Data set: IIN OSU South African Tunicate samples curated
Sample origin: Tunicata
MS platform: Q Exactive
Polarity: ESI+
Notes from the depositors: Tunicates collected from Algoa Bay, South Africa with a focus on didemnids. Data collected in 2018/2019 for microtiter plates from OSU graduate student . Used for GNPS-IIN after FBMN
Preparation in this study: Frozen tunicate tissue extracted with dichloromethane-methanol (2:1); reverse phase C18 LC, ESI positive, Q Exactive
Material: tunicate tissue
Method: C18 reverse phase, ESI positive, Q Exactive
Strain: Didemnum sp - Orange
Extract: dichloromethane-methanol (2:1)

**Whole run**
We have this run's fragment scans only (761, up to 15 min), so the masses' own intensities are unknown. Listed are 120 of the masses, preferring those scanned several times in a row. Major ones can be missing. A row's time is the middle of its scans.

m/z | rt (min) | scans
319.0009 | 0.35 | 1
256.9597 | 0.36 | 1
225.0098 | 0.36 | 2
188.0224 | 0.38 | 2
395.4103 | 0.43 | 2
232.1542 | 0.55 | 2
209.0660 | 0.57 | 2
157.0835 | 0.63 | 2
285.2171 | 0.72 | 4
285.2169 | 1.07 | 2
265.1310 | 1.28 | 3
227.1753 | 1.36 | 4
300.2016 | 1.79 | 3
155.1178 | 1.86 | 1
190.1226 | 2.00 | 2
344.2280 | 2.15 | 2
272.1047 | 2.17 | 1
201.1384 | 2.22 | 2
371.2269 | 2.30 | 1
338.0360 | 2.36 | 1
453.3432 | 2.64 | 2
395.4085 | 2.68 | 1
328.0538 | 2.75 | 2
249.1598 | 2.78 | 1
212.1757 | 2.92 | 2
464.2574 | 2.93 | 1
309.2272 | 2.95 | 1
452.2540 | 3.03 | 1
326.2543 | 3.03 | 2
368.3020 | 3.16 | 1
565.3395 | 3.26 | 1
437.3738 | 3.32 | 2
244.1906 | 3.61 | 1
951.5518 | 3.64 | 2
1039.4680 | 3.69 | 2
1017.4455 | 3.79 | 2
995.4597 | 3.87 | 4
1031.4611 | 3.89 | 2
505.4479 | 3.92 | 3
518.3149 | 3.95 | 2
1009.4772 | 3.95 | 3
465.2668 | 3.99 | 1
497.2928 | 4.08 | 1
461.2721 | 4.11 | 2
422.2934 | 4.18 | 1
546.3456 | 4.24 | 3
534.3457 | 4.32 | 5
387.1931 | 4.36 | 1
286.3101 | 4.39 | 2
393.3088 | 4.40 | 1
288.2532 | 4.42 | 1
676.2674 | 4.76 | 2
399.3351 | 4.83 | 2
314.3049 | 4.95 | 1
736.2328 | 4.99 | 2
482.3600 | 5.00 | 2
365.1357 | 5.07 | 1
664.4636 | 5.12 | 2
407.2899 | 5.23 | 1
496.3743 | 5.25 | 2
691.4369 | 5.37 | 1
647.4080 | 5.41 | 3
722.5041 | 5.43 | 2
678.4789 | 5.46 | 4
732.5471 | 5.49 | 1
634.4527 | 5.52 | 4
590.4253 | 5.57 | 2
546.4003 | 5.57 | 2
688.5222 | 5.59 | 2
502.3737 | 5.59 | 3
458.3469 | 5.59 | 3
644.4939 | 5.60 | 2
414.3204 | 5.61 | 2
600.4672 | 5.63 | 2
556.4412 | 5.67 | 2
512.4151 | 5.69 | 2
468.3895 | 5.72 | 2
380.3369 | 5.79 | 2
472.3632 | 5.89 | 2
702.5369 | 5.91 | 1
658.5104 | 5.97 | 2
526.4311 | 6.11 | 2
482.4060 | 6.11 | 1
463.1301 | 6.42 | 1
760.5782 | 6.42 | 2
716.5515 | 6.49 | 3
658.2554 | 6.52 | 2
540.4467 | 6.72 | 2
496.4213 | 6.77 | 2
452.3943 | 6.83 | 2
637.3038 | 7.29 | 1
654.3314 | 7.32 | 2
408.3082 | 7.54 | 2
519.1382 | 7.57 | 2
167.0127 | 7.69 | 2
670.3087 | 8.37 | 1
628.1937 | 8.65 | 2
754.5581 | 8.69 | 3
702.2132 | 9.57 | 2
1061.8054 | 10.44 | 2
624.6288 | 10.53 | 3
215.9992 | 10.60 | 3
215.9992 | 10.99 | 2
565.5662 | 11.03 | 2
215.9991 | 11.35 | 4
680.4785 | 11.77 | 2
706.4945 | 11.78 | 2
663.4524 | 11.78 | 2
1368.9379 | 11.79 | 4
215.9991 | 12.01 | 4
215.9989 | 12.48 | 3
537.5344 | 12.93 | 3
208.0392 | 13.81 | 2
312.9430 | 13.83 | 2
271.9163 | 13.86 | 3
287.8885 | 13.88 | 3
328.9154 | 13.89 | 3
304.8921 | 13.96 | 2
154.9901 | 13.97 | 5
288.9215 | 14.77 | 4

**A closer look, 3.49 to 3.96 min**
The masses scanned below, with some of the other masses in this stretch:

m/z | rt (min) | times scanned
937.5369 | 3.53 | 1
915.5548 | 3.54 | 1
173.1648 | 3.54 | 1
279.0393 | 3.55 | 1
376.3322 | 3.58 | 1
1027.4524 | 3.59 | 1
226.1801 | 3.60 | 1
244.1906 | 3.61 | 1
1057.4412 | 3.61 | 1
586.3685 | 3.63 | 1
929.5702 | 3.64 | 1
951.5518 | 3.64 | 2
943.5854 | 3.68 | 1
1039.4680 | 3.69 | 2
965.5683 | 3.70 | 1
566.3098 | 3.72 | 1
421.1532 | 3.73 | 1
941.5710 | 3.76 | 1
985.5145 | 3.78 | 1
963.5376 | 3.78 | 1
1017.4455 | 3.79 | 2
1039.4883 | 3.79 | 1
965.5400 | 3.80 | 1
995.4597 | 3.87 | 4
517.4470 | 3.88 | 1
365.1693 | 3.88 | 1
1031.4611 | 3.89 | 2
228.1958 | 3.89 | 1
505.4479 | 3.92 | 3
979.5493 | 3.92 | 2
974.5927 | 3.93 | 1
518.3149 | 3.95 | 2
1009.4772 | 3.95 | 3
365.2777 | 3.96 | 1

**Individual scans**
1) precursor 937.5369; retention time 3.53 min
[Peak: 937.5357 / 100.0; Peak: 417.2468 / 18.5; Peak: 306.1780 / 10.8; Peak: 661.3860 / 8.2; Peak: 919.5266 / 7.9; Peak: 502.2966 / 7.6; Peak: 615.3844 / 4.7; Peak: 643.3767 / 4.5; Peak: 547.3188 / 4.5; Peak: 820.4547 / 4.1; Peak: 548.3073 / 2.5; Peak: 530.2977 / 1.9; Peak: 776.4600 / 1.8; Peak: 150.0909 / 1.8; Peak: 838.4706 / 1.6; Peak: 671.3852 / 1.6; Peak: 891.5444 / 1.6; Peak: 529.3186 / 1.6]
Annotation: Neutral losses: H2O to 919.5266. By mass alone: 150.0909 C9H12NO+.

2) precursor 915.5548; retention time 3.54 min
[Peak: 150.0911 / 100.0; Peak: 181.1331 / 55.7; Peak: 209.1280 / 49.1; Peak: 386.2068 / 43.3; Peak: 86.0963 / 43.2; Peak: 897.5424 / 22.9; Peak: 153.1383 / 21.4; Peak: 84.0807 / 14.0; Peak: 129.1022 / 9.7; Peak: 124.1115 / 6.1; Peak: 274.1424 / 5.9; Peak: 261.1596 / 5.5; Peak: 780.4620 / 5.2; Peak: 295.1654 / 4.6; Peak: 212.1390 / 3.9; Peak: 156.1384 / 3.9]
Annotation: Neutral losses: H2O to 897.5424. By mass alone: 153.1383 C9H17N2+, 150.0911 C9H12NO+, 129.1022 C6H13N2O+, 124.1115 C8H14N+, 86.0963 C5H12N+, 84.0807 C5H10N+. Possible markers: 86.0963 (leucine or isoleucine immonium).

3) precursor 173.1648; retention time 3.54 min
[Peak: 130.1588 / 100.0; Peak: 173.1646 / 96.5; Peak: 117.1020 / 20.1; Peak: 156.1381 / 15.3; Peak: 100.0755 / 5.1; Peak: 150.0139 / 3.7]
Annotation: C9H21N2O+; most likely C9H20N2O as [M+H]+. No structure assigned. Class: Organic carbonic acids and derivatives.
Ranked candidates for C9H20N2O [M+H]+: 0.46 1,1-dibutylurea, CCCCN(CCCC)C(N)=O; 0.54 not listed
Annotated peaks: 100.0755 C5H10NO+ loss of C4H11N; 117.1020 C5H13N2O+ loss of C4H8; 130.1588 C8H20N+ loss of HNCO; 156.1381 C9H18NO+ loss of NH3; 173.1646 C9H21N2O+ precursor

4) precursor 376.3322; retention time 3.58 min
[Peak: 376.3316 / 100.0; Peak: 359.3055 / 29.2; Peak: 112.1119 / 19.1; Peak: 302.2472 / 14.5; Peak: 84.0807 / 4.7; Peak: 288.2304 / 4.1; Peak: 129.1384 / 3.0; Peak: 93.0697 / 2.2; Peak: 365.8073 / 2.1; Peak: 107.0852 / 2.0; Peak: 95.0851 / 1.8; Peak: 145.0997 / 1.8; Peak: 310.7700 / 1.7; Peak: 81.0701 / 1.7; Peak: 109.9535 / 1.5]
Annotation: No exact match. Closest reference: FA 18:3 amide of spermidine ([M+H]+ 406.3792), shifted by -30.0470 (-C2H6). Formula C23H41N3O, [M+H]+. The formula is firmer than the structure.
Annotated peaks: 81.0701 C6H9+; 84.0807 C5H10N+; 93.0697 C7H9+; 95.0851 C7H11+; 107.0852 C8H11+; 112.1119 C7H14N+; 129.1384 C7H17N2+; 302.2472 C20H32NO+ loss of C3H10N2; 359.3055 C23H39N2O+ loss of NH3; 376.3316 C23H42N3O+ precursor

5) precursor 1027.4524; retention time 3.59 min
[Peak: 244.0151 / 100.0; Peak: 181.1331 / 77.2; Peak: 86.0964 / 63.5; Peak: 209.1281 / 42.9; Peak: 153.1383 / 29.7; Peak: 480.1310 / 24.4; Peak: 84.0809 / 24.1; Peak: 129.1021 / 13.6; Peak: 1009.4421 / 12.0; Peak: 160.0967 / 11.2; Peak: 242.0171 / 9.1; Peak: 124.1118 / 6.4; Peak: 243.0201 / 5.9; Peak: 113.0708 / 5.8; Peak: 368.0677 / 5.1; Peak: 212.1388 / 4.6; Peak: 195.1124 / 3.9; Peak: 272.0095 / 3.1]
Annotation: Neutral losses: H2O to 1009.4421. By mass alone: 160.0967 C7H14NO3+, 153.1383 C9H17N2+, 129.1021 C6H13N2O+, 124.1118 C8H14N+, 113.0708 C5H9N2O+, 86.0964 C5H12N+, 84.0809 C5H10N+. Possible markers: 86.0964 (leucine or isoleucine immonium), 84.0809 (lysine or pipecolate immonium).

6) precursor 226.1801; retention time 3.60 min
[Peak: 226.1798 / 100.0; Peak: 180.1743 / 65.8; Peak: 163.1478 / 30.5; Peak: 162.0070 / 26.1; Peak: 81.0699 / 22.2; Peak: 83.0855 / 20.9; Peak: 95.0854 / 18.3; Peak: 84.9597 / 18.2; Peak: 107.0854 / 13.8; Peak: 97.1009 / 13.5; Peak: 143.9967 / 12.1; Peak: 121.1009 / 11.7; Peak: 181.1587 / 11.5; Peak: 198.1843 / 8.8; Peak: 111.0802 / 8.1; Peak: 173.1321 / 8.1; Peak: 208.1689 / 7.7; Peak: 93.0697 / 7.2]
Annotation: The ion is C13H24NO2+.
Ranked candidates: 0.07 13-amino-13-oxotridecanoic acid, NC(=O)CCCCCCCCCCCC(=O)O as [M+H-H2O]+ (in silico); 0.04 12-cyanododecanoic acid, N#CCCCCCCCCCCCC(=O)O as [M+H]+; 0.89 not listed
Annotated peaks: 81.0699 C6H9+; 83.0855 C6H11+; 93.0697 C7H9+; 95.0854 C7H11+; 97.1009 C7H13+; 107.0854 C8H11+; 111.0802 C7H11O+; 121.1009 C9H13+; 163.1478 C12H19+ loss of CH5NO2; 173.1321 C13H17+ loss of 2 H2O + NH3; 180.1743 C12H22N+ loss of CH2O2; 181.1587 C12H21O+ loss of CH3NO; 198.1843 C12H24NO+ loss of CO; 208.1689 C13H22NO+ loss of H2O; 226.1798 C13H24NO2+ precursor

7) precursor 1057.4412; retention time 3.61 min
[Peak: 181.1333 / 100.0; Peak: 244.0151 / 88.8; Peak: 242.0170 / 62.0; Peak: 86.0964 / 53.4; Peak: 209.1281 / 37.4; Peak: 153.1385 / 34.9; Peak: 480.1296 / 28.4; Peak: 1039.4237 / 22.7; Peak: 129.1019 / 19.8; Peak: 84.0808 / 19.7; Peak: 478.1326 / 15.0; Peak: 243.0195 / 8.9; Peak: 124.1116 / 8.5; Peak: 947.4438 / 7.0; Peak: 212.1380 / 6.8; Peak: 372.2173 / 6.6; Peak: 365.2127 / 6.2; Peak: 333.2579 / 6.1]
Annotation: By mass alone: 153.1385 C9H17N2+, 129.1019 C6H13N2O+, 124.1116 C8H14N+, 86.0964 C5H12N+, 84.0808 C5H10N+. Possible markers: 86.0964 (leucine or isoleucine immonium), 84.0808 (lysine or pipecolate immonium).

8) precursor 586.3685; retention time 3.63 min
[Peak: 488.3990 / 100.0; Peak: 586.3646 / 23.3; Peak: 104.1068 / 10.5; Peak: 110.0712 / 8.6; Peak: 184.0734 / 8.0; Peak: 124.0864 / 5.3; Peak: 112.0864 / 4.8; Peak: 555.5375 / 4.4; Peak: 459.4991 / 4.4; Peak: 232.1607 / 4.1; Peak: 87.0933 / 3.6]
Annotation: By mass alone: 124.0864 C6H10N3+, 110.0712 C5H8N3+, 104.1068 C5H14NO+.

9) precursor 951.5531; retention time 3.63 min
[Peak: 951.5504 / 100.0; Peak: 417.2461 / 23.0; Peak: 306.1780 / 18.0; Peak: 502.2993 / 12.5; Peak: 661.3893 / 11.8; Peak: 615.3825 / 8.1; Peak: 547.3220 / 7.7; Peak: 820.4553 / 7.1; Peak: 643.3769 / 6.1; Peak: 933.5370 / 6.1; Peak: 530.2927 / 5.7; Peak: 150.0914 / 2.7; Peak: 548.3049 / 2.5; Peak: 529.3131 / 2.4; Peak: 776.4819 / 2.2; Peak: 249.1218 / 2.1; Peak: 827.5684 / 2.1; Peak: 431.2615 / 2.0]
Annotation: By mass alone: 150.0914 C9H12NO+.

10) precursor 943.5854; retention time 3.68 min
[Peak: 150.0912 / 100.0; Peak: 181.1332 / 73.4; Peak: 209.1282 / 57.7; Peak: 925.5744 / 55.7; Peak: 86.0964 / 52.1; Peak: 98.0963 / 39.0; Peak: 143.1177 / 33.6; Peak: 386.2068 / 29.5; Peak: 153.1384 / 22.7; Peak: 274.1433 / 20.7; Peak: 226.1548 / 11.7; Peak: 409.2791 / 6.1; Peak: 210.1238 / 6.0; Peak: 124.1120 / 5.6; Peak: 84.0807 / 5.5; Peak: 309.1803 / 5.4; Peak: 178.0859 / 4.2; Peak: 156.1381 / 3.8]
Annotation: Neutral losses: H2O to 925.5744. By mass alone: 153.1384 C9H17N2+, 150.0912 C9H12NO+, 143.1177 C7H15N2O+, 124.1120 C8H14N+, 98.0963 C6H12N+, 86.0964 C5H12N+, 84.0807 C5H10N+. Possible markers: 86.0964 (leucine or isoleucine immonium).

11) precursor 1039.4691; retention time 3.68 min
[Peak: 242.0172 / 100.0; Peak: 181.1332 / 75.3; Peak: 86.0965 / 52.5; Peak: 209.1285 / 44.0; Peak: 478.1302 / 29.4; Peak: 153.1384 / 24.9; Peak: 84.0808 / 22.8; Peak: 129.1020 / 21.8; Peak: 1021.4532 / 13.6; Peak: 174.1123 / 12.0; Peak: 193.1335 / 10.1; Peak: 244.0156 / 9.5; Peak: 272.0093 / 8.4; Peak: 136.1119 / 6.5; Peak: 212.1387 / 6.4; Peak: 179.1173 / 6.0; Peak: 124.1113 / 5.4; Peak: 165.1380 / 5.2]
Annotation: By mass alone: 174.1123 C8H16NO3+, 165.1380 C10H17N2+, 153.1384 C9H17N2+, 136.1119 C9H14N+, 129.1020 C6H13N2O+, 86.0965 C5H12N+, 84.0808 C5H10N+. Possible markers: 86.0965 (leucine or isoleucine immonium), 84.0808 (lysine or pipecolate immonium).

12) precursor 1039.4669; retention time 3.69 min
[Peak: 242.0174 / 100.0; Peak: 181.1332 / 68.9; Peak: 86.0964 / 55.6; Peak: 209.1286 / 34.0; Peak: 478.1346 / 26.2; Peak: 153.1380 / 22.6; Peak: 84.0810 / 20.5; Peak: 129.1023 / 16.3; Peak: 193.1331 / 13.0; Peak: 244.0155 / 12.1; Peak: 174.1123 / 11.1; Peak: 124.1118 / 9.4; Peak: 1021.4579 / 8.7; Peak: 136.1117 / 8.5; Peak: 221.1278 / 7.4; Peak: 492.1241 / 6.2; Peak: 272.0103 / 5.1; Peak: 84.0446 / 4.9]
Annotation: By mass alone: 174.1123 C8H16NO3+, 153.1380 C9H17N2+, 136.1117 C9H14N+, 129.1023 C6H13N2O+, 124.1118 C8H14N+, 86.0964 C5H12N+, 84.0810 C5H10N+. Possible markers: 86.0964 (leucine or isoleucine immonium), 84.0810 (lysine or pipecolate immonium).

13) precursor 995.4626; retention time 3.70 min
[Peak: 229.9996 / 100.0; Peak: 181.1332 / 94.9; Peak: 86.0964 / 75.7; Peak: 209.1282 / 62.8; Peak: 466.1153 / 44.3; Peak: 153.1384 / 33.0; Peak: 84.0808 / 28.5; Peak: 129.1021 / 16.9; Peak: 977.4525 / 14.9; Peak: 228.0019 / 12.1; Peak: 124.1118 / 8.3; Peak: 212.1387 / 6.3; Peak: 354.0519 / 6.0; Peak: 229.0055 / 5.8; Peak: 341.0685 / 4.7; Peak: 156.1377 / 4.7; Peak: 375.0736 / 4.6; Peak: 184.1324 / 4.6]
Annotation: Neutral losses: H2O to 977.4525. By mass alone: 153.1384 C9H17N2+, 129.1021 C6H13N2O+, 124.1118 C8H14N+, 86.0964 C5H12N+, 84.0808 C5H10N+. Possible markers: 86.0964 (leucine or isoleucine immonium), 84.0808 (lysine or pipecolate immonium).

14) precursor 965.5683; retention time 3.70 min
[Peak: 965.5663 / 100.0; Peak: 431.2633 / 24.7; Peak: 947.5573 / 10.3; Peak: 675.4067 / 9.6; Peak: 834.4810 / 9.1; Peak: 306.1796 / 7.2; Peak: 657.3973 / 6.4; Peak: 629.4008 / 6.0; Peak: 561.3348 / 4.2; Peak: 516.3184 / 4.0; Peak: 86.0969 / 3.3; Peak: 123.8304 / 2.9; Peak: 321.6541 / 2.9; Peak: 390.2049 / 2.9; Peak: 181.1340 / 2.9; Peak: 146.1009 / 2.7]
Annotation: Neutral losses: H2O to 947.5573. By mass alone: 86.0969 C5H12N+.

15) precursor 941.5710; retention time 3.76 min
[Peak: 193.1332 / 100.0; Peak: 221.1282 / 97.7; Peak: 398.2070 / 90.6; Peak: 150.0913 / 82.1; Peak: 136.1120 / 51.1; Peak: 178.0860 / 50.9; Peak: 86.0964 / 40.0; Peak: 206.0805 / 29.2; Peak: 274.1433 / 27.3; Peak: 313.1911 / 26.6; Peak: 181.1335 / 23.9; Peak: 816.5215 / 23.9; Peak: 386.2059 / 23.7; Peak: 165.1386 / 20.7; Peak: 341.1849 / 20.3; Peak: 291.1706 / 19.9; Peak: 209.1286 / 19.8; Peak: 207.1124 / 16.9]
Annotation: Tentative composition C48H77N8O11+.
Annotated peaks: 86.0964 C5H12N+; 136.1120 C9H14N+; 150.0913 C9H12NO+; 165.1386 C10H17N2+; 178.0860 C10H12NO2+; 181.1335 C10H17N2O+; 193.1332 C11H17N2O+; 206.0805 C11H12NO3+; 207.1124 C11H15N2O2+; 209.1286 C11H17N2O2+; 221.1282 C12H17N2O2+; 274.1433 C16H20NO3+; 291.1706 C16H23N2O3+; 313.1911 C19H25N2O2+; 341.1849 C20H25N2O3+; 386.2059 C21H28N3O4+; 816.5215 C42H70N7O9+

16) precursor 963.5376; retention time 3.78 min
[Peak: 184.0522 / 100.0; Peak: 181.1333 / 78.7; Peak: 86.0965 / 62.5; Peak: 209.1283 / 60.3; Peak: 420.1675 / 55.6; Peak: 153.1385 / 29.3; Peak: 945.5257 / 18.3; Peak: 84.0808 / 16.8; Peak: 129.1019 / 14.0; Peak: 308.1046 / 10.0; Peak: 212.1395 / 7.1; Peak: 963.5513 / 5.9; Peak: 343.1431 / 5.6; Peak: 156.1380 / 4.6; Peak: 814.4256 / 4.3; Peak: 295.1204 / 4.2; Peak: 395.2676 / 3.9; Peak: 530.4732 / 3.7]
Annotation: Neutral losses: H2O to 945.5257. By mass alone: 153.1385 C9H17N2+, 129.1019 C6H13N2O+, 86.0965 C5H12N+, 84.0808 C5H10N+. Possible markers: 86.0965 (leucine or isoleucine immonium), 84.0808 (lysine or pipecolate immonium).

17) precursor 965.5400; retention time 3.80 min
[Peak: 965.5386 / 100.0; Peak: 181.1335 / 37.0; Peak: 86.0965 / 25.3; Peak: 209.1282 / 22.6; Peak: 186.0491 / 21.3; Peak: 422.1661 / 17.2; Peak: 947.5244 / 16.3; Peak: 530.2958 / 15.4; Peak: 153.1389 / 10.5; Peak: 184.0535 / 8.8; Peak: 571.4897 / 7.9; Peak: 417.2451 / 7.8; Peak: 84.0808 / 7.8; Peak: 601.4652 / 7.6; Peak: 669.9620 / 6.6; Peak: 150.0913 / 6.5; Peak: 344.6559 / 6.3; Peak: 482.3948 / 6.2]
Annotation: By mass alone: 153.1389 C9H17N2+, 150.0913 C9H12NO+, 86.0965 C5H12N+, 84.0808 C5H10N+. Possible markers: 86.0965 (leucine or isoleucine immonium), 84.0808 (lysine or pipecolate immonium).

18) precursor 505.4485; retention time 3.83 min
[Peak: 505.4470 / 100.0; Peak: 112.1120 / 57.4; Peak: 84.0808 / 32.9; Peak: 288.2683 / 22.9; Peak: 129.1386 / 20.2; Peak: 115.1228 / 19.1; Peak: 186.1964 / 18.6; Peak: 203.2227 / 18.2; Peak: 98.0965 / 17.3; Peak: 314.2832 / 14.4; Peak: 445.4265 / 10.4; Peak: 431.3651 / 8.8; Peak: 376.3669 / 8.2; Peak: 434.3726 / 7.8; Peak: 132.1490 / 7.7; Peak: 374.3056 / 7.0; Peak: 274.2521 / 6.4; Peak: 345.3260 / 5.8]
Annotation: C30H57N4O2+; most likely C30H56N4O2 as [M+H]+. No structure assigned.
Annotated peaks: 84.0808 C5H10N+; 98.0965 C6H12N+; 112.1120 C7H14N+; 115.1228 C6H15N2+; 129.1386 C7H17N2+; 132.1490 C6H18N3+; 186.1964 C10H24N3+; 203.2227 C10H27N4+; 274.2521 C19H32N+; 288.2683 C20H34N+; 314.2832 C22H36N+; 345.3260 C23H41N2+; 374.3056 C24H40NO2+; 376.3669 C24H46N3+; 434.3726 C26H48N3O2+ loss of C4H9N; 445.4265 C28H53N4+ loss of C2H4O2; 505.4470 C30H57N4O2+ precursor

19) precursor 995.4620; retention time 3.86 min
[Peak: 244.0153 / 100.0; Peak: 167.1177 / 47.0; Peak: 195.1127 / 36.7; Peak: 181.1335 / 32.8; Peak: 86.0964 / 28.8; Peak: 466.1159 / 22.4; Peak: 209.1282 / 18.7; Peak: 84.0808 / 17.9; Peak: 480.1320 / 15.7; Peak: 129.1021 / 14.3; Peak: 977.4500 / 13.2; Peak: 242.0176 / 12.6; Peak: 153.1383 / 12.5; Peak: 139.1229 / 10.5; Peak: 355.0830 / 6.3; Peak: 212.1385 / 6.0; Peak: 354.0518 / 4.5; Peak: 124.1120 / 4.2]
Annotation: Neutral losses: H2O to 977.4500. By mass alone: 167.1177 C9H15N2O+, 153.1383 C9H17N2+, 139.1229 C8H15N2+, 129.1021 C6H13N2O+, 86.0964 C5H12N+, 84.0808 C5H10N+. Possible markers: 86.0964 (leucine or isoleucine immonium), 84.0808 (lysine or pipecolate immonium).

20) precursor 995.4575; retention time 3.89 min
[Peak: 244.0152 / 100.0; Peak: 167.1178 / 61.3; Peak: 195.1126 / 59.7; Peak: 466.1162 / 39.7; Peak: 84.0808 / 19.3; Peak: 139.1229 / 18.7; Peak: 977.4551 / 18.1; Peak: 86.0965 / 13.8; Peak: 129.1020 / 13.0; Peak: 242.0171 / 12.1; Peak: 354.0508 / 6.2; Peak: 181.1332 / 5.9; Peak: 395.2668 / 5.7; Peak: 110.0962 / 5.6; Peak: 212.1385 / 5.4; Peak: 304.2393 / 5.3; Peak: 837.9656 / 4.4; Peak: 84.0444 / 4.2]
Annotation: By mass alone: 167.1178 C9H15N2O+, 139.1229 C8H15N2+, 129.1020 C6H13N2O+, 110.0962 C7H12N+, 86.0965 C5H12N+, 84.0808 C5H10N+. Possible markers: 84.0808 (lysine or pipecolate immonium).

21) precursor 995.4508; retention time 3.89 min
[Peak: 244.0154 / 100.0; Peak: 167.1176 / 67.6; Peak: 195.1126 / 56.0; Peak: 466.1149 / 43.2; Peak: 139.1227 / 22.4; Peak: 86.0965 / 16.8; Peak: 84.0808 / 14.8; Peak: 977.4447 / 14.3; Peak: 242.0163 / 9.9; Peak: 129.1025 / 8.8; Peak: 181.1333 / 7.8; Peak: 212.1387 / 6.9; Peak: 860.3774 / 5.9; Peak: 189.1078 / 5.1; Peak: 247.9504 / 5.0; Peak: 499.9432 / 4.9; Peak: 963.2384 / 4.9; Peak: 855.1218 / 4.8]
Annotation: By mass alone: 167.1176 C9H15N2O+, 139.1227 C8H15N2+, 129.1025 C6H13N2O+, 86.0965 C5H12N+, 84.0808 C5H10N+. Possible markers: 86.0965 (leucine or isoleucine immonium).

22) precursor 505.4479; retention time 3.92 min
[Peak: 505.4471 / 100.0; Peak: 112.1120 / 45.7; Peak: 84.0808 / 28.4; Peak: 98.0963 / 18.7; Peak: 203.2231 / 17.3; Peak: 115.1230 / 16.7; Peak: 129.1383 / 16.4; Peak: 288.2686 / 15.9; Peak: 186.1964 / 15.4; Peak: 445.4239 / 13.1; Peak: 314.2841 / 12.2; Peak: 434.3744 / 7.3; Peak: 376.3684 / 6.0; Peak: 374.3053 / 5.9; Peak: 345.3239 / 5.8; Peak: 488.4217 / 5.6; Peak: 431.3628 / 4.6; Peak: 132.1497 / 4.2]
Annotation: C30H57N4O2+; most likely C30H56N4O2 as [M+H]+. No structure assigned.
Annotated peaks: 84.0808 C5H10N+; 98.0963 C6H12N+; 112.1120 C7H14N+; 115.1230 C6H15N2+; 129.1383 C7H17N2+; 132.1497 C6H18N3+; 186.1964 C10H24N3+; 203.2231 C10H27N4+; 288.2686 C20H34N+; 314.2841 C22H36N+; 374.3053 C24H40NO2+; 376.3684 C24H46N3+; 431.3628 C27H47N2O2+ loss of C3H10N2; 434.3744 C26H48N3O2+ loss of C4H9N; 488.4217 C30H54N3O2+ loss of NH3; 505.4471 C30H57N4O2+ precursor

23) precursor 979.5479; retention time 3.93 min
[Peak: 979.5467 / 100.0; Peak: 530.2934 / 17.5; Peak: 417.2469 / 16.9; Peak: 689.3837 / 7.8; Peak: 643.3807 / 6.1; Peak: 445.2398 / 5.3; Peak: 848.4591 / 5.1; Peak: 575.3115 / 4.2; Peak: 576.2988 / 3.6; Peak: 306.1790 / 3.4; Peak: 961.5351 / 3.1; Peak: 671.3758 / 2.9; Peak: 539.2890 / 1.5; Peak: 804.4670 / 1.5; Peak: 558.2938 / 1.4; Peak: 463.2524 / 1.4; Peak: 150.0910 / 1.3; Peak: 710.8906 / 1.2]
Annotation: Neutral losses: H2O to 961.5351. By mass alone: 150.0910 C9H12NO+.

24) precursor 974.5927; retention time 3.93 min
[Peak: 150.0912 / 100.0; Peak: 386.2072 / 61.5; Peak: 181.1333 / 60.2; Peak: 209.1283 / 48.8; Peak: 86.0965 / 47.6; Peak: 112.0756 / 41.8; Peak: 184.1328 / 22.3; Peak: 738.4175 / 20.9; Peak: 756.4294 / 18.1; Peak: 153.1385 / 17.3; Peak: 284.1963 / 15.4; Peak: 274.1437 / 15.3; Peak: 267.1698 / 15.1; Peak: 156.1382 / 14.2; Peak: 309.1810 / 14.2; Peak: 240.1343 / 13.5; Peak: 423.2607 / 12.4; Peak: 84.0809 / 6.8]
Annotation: By mass alone: 156.1382 C9H18NO+, 153.1385 C9H17N2+, 150.0912 C9H12NO+, 112.0756 C6H10NO+, 86.0965 C5H12N+, 84.0809 C5H10N+. Possible markers: 86.0965 (leucine or isoleucine immonium).

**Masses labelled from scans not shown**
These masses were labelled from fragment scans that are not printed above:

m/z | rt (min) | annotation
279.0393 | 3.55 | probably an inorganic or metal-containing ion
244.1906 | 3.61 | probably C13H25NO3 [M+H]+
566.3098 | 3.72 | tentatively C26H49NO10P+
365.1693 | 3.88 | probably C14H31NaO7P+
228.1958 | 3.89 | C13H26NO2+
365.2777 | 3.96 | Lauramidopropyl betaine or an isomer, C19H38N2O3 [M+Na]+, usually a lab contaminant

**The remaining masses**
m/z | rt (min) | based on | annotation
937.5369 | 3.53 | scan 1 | unknown
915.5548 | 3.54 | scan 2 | unknown
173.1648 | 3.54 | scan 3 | probably C9H20N2O [M+H]+
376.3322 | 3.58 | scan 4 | probably C23H41N3O [M+H]+
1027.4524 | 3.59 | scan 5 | unknown
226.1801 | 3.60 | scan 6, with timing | probably [M+H-H2O]+ of the molecule that gives 244.1906 (C13H25NO3)
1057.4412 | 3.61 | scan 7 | unknown
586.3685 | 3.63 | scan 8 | unknown
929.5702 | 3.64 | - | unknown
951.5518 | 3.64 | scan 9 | unknown
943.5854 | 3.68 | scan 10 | unknown
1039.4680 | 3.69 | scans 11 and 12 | unknown
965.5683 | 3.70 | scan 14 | unknown
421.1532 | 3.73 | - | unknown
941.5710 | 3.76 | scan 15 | tentatively C48H77N8O11+
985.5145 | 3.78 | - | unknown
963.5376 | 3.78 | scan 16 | unknown
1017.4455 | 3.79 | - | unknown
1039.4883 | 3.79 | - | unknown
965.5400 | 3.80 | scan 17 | unknown
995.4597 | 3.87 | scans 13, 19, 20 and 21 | unknown
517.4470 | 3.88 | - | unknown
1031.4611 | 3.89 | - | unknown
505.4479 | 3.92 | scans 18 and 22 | probably C30H56N4O2 [M+H]+
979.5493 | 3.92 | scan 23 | unknown
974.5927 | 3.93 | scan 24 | unknown
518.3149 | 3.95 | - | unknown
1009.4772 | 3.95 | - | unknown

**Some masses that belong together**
- At 3.61 min, 2 masses probably come from one molecule, C13H25NO3: 244.1906 [M+H]+ and 226.1801 [M+H-H2O]+.